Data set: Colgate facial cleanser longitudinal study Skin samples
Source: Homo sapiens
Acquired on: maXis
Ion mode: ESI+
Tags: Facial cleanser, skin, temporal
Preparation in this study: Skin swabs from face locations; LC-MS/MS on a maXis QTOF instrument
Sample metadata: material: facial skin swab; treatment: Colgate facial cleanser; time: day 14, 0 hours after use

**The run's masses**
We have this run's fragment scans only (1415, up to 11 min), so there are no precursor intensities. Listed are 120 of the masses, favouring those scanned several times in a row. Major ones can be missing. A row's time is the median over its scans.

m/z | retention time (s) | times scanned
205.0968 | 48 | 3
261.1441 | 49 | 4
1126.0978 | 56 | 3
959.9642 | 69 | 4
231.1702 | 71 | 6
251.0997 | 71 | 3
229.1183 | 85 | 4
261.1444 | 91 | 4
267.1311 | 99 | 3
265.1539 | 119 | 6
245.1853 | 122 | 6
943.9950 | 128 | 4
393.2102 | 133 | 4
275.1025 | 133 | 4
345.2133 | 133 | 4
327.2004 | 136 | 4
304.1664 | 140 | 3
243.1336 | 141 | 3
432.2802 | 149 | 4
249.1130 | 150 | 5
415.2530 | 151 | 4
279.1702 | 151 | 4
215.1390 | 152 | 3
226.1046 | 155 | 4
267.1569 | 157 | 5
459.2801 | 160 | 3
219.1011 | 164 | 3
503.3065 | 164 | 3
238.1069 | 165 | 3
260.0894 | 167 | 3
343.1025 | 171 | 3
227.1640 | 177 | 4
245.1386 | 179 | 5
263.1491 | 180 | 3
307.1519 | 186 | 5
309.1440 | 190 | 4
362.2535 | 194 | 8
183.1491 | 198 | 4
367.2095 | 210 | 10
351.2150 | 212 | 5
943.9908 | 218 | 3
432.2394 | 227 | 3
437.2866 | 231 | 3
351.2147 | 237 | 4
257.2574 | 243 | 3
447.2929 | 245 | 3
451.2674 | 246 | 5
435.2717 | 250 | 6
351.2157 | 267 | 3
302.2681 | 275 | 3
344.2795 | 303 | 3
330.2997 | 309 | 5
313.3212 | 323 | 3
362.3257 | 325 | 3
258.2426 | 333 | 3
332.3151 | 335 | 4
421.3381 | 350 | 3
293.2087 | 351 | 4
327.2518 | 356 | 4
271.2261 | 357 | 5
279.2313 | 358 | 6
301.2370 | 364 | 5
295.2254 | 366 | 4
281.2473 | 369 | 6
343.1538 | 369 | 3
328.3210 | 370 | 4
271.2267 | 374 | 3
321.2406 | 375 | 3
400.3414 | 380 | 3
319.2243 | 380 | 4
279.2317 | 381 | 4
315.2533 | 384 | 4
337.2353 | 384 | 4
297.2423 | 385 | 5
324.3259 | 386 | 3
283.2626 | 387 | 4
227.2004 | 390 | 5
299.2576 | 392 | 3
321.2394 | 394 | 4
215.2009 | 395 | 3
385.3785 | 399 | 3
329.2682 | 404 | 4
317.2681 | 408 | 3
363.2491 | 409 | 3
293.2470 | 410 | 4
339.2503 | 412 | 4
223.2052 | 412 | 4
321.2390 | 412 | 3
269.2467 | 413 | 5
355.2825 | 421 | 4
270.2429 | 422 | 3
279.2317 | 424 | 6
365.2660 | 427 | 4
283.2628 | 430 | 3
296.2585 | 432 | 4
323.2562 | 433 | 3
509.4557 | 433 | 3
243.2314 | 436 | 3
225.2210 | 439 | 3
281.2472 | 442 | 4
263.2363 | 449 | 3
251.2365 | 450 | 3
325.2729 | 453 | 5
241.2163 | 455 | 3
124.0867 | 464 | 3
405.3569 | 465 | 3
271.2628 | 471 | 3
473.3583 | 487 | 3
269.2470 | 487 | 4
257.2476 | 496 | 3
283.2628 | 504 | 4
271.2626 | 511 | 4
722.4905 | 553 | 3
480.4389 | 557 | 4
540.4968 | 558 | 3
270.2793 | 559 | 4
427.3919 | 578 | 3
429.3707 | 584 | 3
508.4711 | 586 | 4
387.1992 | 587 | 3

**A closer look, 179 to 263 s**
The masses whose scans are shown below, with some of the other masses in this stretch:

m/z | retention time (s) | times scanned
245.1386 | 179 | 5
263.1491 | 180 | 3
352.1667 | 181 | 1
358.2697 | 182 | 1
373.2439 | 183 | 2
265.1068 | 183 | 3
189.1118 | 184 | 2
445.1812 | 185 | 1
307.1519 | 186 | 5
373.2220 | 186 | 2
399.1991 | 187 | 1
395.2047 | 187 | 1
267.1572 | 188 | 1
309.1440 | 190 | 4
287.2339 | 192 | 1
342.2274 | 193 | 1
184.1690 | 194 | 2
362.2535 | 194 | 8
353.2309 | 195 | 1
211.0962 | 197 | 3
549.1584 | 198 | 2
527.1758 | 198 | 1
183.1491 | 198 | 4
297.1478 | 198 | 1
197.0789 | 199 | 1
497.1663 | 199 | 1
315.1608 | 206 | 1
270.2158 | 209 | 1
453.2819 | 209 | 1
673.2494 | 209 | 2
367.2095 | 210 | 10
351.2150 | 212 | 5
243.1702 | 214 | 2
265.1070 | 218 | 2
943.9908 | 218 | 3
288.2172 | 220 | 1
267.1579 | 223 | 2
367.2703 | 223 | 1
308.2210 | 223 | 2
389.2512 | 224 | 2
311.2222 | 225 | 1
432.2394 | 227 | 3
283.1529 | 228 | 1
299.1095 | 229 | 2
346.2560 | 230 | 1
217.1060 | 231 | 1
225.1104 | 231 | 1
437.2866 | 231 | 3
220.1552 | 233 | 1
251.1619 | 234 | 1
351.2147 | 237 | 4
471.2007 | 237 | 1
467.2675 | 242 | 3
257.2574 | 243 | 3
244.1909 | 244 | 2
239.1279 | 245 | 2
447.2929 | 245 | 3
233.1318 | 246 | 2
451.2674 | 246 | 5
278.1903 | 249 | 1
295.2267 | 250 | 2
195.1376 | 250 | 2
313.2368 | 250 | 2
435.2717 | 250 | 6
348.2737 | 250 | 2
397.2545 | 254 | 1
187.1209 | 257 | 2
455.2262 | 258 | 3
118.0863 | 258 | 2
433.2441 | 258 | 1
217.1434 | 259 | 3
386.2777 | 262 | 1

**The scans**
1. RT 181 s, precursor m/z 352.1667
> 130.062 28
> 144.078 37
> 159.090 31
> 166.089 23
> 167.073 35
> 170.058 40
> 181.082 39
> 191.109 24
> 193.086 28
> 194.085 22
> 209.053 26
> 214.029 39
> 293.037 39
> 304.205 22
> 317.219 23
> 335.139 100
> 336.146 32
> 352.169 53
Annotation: Ion formula probably C20H22N3O3+. This scan alone may not settle the call.

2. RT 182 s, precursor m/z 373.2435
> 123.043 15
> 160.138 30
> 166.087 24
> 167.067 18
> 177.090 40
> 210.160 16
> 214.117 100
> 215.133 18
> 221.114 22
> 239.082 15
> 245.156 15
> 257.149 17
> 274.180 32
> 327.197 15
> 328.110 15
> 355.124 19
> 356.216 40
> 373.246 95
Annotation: Ion formula probably C17H33N4O5+. (p = 0.63).
Peak assignments: 166.087 = C9H12NO2+; 210.160 = C11H20N3O+; 214.117 = C9H16N3O3+; 221.114 = C8H17N2O5+; 257.149 = C12H21N2O4+; 356.216 = C17H30N3O5+ (loss of NH3); 373.246 = precursor

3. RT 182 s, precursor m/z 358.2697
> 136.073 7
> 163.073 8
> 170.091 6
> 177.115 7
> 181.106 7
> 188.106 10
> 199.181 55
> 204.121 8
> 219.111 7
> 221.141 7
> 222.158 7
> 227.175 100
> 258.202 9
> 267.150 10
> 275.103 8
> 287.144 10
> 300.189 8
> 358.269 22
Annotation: C18H36N3O4+; most likely C18H35N3O4 as [M+H]+. No structure assigned. This scan alone may not settle the call. (p = 0.71).
Peak assignments: 170.091 = C7H12N3O2+; 188.106 = C12H14NO+; 199.181 = C11H23N2O+; 227.175 = C12H23N2O2+; 300.189 = C14H26N3O4+ (loss of C4H10); 358.269 = precursor

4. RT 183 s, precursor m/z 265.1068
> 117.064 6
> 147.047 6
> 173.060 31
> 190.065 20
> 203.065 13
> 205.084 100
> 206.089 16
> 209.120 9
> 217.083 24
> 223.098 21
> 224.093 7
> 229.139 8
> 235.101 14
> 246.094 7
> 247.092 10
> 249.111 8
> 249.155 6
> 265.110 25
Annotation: Ion formula C14H17O5+; adduct and structure open. This scan alone may not settle the call. (p = 0.93).
Peak assignments: 173.060 = C11H9O2+ (loss of C3H8O3); 205.084 = C12H13O3+ (loss of C2H4O2); 223.098 = C12H15O4+ (loss of C2H2O)

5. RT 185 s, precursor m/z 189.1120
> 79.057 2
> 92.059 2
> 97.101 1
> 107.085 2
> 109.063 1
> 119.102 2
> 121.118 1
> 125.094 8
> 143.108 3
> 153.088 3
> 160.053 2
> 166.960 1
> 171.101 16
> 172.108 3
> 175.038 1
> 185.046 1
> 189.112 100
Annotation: Tentatively Azelaic acid, O=C(O)CCCCCCCC(=O)O (C9H16O4, [M+H]+).

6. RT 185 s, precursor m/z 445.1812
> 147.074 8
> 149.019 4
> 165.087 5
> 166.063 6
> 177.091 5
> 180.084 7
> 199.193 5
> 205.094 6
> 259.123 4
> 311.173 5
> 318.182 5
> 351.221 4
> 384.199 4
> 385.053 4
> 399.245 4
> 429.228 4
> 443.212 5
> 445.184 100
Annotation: Ion formula probably C22H30NaO8+. This scan alone may not settle the call.

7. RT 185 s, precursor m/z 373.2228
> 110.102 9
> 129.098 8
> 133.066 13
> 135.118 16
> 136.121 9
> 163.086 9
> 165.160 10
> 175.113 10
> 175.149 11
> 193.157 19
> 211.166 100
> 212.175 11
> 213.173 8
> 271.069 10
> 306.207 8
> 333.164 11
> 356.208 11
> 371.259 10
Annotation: C19H33O7+; most likely C19H32O7 as [M+H]+. No structure assigned. Some main peaks are unassigned, so the spectrum may be mixed.

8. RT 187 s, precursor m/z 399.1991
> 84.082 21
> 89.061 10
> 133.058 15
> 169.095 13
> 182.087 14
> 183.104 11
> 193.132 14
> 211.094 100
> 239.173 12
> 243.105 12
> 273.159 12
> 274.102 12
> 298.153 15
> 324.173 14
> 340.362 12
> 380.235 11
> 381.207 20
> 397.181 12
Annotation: Elutes with scan 5, and the two masses fit one molecule, C9H16O4, as [M+H]+ there and [2M+Na]+ here. Without that clue: Fragments with one fitting formula: 89.061 C4H9O2+, 84.082 C5H10N+. Often a marker: 84.082 (lysine or pipecolate immonium); isomers are possible.

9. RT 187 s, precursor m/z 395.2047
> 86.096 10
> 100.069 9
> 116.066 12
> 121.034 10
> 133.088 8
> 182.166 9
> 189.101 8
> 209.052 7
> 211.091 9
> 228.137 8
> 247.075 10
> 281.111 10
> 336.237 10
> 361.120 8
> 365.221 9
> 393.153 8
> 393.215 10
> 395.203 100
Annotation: Elutes with scan 7, and the two masses fit one molecule, C19H32O7, as [M+H]+ there and [M+Na]+ here. Without that clue: Fragments with one fitting formula: 86.096 C5H12N+. Often a marker: 86.096 (leucine or isoleucine immonium); isomers are possible.

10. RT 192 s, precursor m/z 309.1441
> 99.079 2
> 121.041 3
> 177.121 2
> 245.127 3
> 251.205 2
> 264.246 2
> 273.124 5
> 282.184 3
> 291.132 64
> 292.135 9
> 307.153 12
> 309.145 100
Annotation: C15H21N2O5+; most likely C15H20N2O5 as [M+H]+. No structure assigned. (p = 0.80).
Peak assignments: 273.124 = C15H17N2O3+ (loss of 2 H2O); 291.132 = C15H19N2O4+ (loss of H2O); 309.145 = precursor

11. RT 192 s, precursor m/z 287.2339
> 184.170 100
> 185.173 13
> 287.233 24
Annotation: Tentatively carboxymethyl-dimethyl-[3-(octanoylamino)propyl]azanium, CCCCCCCC(=O)NCCC[N+](C)(C)CC(=O)[O-] (C15H30N2O3, [M+H]+). This scan alone may not settle the call. (p = 0.70).
Possible structures for C15H30N2O3 [M+H]+ (probability): carboxymethyl-dimethyl-[3-(octanoylamino)propyl]azanium, CCCCCCCC(=O)NCCC[N+](C)(C)CC(=O)[O-] (70%); other (30%)
Peak assignments: 184.170 = C11H22NO+; 287.233 = precursor

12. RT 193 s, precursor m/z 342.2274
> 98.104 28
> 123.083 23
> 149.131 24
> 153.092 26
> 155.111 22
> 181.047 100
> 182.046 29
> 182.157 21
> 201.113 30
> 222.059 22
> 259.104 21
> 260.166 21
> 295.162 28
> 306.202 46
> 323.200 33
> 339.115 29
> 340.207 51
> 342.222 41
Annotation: Ion formula probably C18H32NO5+. This scan alone may not settle the call.

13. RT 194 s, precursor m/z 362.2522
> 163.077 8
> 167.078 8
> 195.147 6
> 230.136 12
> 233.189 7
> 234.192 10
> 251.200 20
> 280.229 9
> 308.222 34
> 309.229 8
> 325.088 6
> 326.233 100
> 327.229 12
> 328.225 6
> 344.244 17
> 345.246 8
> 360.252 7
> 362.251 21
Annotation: C18H36NO6+; most likely C18H35NO6 as [M+H]+. No structure assigned. (p = 0.74).
Possible structures for C18H35NO6 [M+H]+ (probability): Broussonetine F, O=C(CCCCO)CCCCCCCC(O)C1NC(CO)C(O)C1O (10%); Broussonetine E, O=C(CCCO)CCCCCCCCC(O)C1NC(CO)C(O)C1O (8%); other (82%)
Peak assignments: 233.189 = C16H25O+; 251.200 = C16H27O2+; 280.229 = C17H30NO2+; 308.222 = C18H30NO3+ (loss of 3 H2O); 326.233 = C18H32NO4+ (loss of 2 H2O); 344.244 = C18H34NO5+ (loss of H2O); 362.251 = precursor

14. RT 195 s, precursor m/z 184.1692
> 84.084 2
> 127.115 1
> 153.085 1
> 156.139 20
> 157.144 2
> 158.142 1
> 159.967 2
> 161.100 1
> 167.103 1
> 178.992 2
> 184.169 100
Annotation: C11H22NO+; most likely C11H21NO as [M+H]+. No structure assigned. (p = 0.81).
Possible structures for C11H21NO [M+H]+ (probability): N-hexylcyclobutanecarboxamide, CCCCCCNC(=O)C1CCC1 (13%); other (87%)
Peak assignments: 156.139 = C9H18NO+ (loss of C2H4); 184.169 = precursor

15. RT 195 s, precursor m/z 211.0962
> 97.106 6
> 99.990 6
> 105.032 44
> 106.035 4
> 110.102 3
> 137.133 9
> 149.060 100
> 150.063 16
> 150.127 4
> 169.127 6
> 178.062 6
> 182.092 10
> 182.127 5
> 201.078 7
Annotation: [M+H]+ of C11H14O4, probably 2-(2-Hydroxyethoxy)ethyl benzoate, O=C(OCCOCCO)c1ccccc1. (p = 0.77). Class: Benzene and substituted derivatives. This scan alone may not settle the call.
Possible structures for C11H14O4 [M+H]+ (probability): 2-(2-Hydroxyethoxy)ethyl benzoate, O=C(OCCOCCO)c1ccccc1 (77%); other (23%)
Peak assignments: 149.060 = C9H9O2+ (loss of C2H6O2)

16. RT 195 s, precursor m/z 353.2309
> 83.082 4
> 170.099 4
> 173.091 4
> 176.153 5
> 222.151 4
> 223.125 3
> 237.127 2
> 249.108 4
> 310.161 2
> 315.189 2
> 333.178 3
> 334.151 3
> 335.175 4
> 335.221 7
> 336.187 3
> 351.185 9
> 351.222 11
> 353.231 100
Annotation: Ion formula probably C20H33O5+. This scan alone may not settle the call.

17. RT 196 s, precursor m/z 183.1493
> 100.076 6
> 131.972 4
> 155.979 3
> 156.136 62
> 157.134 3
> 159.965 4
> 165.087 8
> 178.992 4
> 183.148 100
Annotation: Ion formula C10H19N2O+; adduct and structure open. This scan alone may not settle the call.

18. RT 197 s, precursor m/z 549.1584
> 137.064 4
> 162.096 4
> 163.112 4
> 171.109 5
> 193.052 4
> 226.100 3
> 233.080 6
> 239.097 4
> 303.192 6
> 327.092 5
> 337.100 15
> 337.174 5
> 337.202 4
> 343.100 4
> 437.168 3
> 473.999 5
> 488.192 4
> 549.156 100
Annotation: Ion formula probably C24H30NaO13+. This scan alone may not settle the call.

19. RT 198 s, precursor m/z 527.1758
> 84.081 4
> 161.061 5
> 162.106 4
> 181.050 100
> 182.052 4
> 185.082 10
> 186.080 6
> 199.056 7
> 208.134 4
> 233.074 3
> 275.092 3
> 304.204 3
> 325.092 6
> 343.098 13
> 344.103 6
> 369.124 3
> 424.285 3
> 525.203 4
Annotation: C24H31O13+; most likely C24H30O13 as [M+H]+. No structure assigned. (p = 0.82).
Possible structures for C24H30O13 [M+H]+ (probability): COc1cc(C(=O)OCC2OC(Oc3cc(OC)c(OC)c(OC)c3)C(O)C(O)C2O)cc(OC)c1O (19%); other (81%)
Peak assignments: 181.050 = C9H9O4+; 325.092 = C15H17O8+

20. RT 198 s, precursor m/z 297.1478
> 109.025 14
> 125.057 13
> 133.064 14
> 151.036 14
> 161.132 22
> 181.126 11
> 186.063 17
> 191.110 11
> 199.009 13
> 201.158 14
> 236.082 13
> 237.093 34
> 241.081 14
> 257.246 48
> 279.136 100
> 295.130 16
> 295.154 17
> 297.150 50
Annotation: C19H21O3+; most likely C19H20O3 as [M+H]+. No structure assigned.

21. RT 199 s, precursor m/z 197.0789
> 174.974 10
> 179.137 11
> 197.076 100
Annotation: Ion formula C8H14NaO4+; adduct and structure open. This scan alone may not settle the call.

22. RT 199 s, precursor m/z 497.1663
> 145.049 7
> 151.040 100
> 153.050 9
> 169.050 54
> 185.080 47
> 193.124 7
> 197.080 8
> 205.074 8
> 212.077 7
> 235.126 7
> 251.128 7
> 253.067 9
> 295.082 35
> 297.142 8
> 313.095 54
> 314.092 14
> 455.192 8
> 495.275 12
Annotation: Tentatively COc1cc(C(=O)OCC2OC(Oc3cc(OC)c(OC)c(OC)c3)C(O)C(O)C2O)ccc1O or a related isomer (C23H28O12, [M+H]+). (p = 0.52).
Possible structures for C23H28O12 [M+H]+ (probability): COc1cc(C(=O)OCC2OC(Oc3cc(OC)c(OC)c(OC)c3)C(O)C(O)C2O)ccc1O (44%); other (56%)
Peak assignments: 145.049 = C6H9O4+; 151.040 = C8H7O3+; 169.050 = C8H9O4+; 185.080 = C9H13O4+; 197.080 = C10H13O4+; 251.128 = C14H19O4+; 295.082 = C14H15O7+

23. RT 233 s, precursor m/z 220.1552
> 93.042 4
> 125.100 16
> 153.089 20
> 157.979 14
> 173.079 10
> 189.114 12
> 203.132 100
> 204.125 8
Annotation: Ion formula probably C10H22NO4+.

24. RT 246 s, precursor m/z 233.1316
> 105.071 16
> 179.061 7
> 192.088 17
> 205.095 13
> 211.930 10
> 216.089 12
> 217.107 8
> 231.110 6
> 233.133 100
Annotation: Ion formula C18H17+; adduct and structure open. This scan alone may not settle the call.

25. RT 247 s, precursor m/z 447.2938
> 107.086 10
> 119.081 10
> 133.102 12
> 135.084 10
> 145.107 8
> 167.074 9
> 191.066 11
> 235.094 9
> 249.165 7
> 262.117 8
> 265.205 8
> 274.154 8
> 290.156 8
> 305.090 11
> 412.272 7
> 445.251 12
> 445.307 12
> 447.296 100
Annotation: Ion formula probably C21H44NaO8+. Another ion of the same compound would help confirm this.

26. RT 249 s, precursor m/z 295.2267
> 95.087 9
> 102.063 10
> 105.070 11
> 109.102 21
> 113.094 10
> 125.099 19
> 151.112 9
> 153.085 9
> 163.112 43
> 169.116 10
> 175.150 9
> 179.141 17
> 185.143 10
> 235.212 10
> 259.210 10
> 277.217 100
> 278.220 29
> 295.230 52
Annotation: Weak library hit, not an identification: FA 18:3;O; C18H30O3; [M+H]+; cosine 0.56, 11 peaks. Tentative formulas, best first: C18H31O3+ 0.90. Top candidate: [M+H]+ of C18H30O3. If C18H31O3+: assigned ions: 277.217 C18H29O2+, 163.112 C11H15O+, 151.112 C10H15O+, 109.102 C8H13+, 105.070 C8H9+. Neutral losses: H2O to 277.217.

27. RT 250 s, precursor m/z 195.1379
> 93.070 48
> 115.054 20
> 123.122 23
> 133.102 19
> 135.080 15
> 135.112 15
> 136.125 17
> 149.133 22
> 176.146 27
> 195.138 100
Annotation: C12H19O2+; most likely C12H18O2 as [M+H]+. No structure assigned. (p = 0.79).
Possible structures for C12H18O2 [M+H]+ (probability): C=C1C(OC(C)=O)CC2(C(C)C)CC12 (20%); 3-(6,6-dimethyl-2-bicyclo[3.1.1]hept-2-enyl)propanoic acid, CC1(C)C2CC=C(CCC(=O)O)C1C2 (4%); C=C1CC(OC(C)=O)C2(C(C)C)CC12 (4%); other (72%)
Peak assignments: 93.070 = C7H9+; 115.054 = C9H7+; 133.102 = C10H13+ (loss of C2H6O2); 135.080 = C9H11O+ (loss of C3H8O); 149.133 = C11H17+ (loss of CH2O2); 195.138 = precursor

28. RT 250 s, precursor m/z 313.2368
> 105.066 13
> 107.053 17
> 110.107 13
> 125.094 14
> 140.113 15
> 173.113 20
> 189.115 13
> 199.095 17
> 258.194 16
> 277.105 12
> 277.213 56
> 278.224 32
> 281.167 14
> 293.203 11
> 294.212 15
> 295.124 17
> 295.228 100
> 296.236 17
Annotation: C18H33O4+; most likely C18H32O4 as [M+H]+. No structure assigned.

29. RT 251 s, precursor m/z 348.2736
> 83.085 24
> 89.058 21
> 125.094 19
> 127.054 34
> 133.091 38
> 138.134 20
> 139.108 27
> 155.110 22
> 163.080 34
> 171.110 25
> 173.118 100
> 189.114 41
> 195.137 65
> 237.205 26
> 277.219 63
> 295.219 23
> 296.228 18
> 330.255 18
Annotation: Ion formula probably C18H38NO5+. Some main peaks are unassigned, so the spectrum may be mixed.

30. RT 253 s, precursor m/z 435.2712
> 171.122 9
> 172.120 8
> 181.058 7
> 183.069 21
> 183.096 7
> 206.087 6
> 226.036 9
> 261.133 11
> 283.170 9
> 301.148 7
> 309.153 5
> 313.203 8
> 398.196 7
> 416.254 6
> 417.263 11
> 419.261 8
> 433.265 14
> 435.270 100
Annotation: Ion formula probably C25H39O6+. This scan alone may not settle the call.

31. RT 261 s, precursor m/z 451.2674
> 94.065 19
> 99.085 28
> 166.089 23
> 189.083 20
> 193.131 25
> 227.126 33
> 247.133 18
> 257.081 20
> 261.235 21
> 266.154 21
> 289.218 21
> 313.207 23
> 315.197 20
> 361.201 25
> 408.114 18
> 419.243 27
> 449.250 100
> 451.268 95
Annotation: Neutral losses: CH4O to 419.243. Fragments with one fitting formula: 94.065 C6H8N+.

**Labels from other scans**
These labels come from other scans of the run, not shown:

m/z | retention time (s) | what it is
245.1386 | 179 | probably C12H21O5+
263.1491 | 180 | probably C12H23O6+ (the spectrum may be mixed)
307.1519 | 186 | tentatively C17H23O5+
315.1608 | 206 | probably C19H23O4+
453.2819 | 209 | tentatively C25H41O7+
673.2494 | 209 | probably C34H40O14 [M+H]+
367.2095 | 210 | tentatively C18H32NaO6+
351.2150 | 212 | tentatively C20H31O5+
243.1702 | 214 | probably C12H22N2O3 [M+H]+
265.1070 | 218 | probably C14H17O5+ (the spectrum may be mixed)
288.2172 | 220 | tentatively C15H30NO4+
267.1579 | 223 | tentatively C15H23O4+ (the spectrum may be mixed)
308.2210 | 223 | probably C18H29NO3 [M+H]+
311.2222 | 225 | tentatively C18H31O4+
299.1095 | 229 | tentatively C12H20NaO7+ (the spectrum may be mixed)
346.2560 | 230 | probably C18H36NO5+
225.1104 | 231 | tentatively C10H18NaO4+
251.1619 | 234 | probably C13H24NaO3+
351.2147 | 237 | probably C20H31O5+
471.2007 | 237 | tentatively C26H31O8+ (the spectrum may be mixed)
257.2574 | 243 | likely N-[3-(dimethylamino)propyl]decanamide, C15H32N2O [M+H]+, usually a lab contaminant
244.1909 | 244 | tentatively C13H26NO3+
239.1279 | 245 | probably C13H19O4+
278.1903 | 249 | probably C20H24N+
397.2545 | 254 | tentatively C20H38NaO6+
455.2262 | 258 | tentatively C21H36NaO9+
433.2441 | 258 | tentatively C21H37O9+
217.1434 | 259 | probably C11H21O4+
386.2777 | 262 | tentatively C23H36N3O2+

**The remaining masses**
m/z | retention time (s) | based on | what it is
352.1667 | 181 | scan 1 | tentatively C20H22N3O3+
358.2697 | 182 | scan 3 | probably C18H35N3O4 [M+H]+
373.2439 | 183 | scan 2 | tentatively C17H33N4O5+
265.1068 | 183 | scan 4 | probably C14H17O5+
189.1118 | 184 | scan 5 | tentatively Azelaic acid, C9H16O4 [M+H]+
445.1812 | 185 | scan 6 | tentatively C22H30NaO8+
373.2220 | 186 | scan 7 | probably C19H32O7 [M+H]+ (the spectrum may be mixed)
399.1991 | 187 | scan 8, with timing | probably [2M+Na]+ of the molecule that gives 189.1118 (tentatively Azelaic acid)
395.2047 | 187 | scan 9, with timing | probably [M+Na]+ of the molecule that gives 373.2220 (C19H32O7)
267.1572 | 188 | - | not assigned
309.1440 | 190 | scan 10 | probably C15H20N2O5 [M+H]+
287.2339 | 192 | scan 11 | tentatively carboxymethyl-dimethyl-[3-(octanoylamino)propyl]azanium, C15H30N2O3 [M+H]+, usually a lab contaminant
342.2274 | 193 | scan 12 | tentatively C18H32NO5+
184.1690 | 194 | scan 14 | probably C11H21NO [M+H]+
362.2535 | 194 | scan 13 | probably C18H35NO6 [M+H]+
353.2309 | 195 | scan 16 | tentatively C20H33O5+
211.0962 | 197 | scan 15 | likely 2-(2-Hydroxyethoxy)ethyl benzoate, C11H14O4 [M+H]+, usually a lab contaminant
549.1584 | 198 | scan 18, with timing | probably [M+Na]+ of the molecule that gives 527.1758 (C24H30O13)
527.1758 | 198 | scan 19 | probably C24H30O13 [M+H]+
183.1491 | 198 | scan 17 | probably C10H19N2O+
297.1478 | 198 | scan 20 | probably C19H20O3 [M+H]+
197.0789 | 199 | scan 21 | probably C8H14NaO4+
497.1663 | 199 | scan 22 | tentatively COc1cc(C(=O)OCC2OC(Oc3cc(OC)c(OC)c(OC)c3)C(O)C(O)C2O)ccc1O or an isomer, C23H28O12 [M+H]+
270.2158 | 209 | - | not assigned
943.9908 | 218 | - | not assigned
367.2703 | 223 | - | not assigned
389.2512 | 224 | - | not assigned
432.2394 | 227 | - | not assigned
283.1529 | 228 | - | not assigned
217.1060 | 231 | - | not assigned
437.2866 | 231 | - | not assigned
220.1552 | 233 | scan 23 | tentatively C10H22NO4+
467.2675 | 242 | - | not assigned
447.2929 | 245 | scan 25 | tentatively C21H44NaO8+
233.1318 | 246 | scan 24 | probably C18H17+
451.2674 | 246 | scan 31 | not assigned
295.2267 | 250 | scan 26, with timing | probably [M+H-H2O]+ of the molecule that gives 313.2368 (C18H32O4)
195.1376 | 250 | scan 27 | probably C12H18O2 [M+H]+
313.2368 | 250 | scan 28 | probably C18H32O4 [M+H]+
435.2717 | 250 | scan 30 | tentatively C25H39O6+
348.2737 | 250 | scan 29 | tentatively C18H38NO5+ (the spectrum may be mixed)
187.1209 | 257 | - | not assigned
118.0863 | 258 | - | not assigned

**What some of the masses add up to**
- At 184 s, 2 masses probably come from one molecule, tentatively Azelaic acid (C9H16O4): 189.1118 [M+H]+ and 399.1991 [2M+Na]+.
- At 186 s, 2 masses probably come from one molecule, C19H32O7: 373.2220 [M+H]+ and 395.2047 [M+Na]+.
- At 198 s, 2 masses probably come from one molecule, C24H30O13: 527.1758 [M+H]+ and 549.1584 [M+Na]+.
- At 250 s, 2 masses probably come from one molecule, C18H32O4: 313.2368 [M+H]+ and 295.2267 [M+H-H2O]+.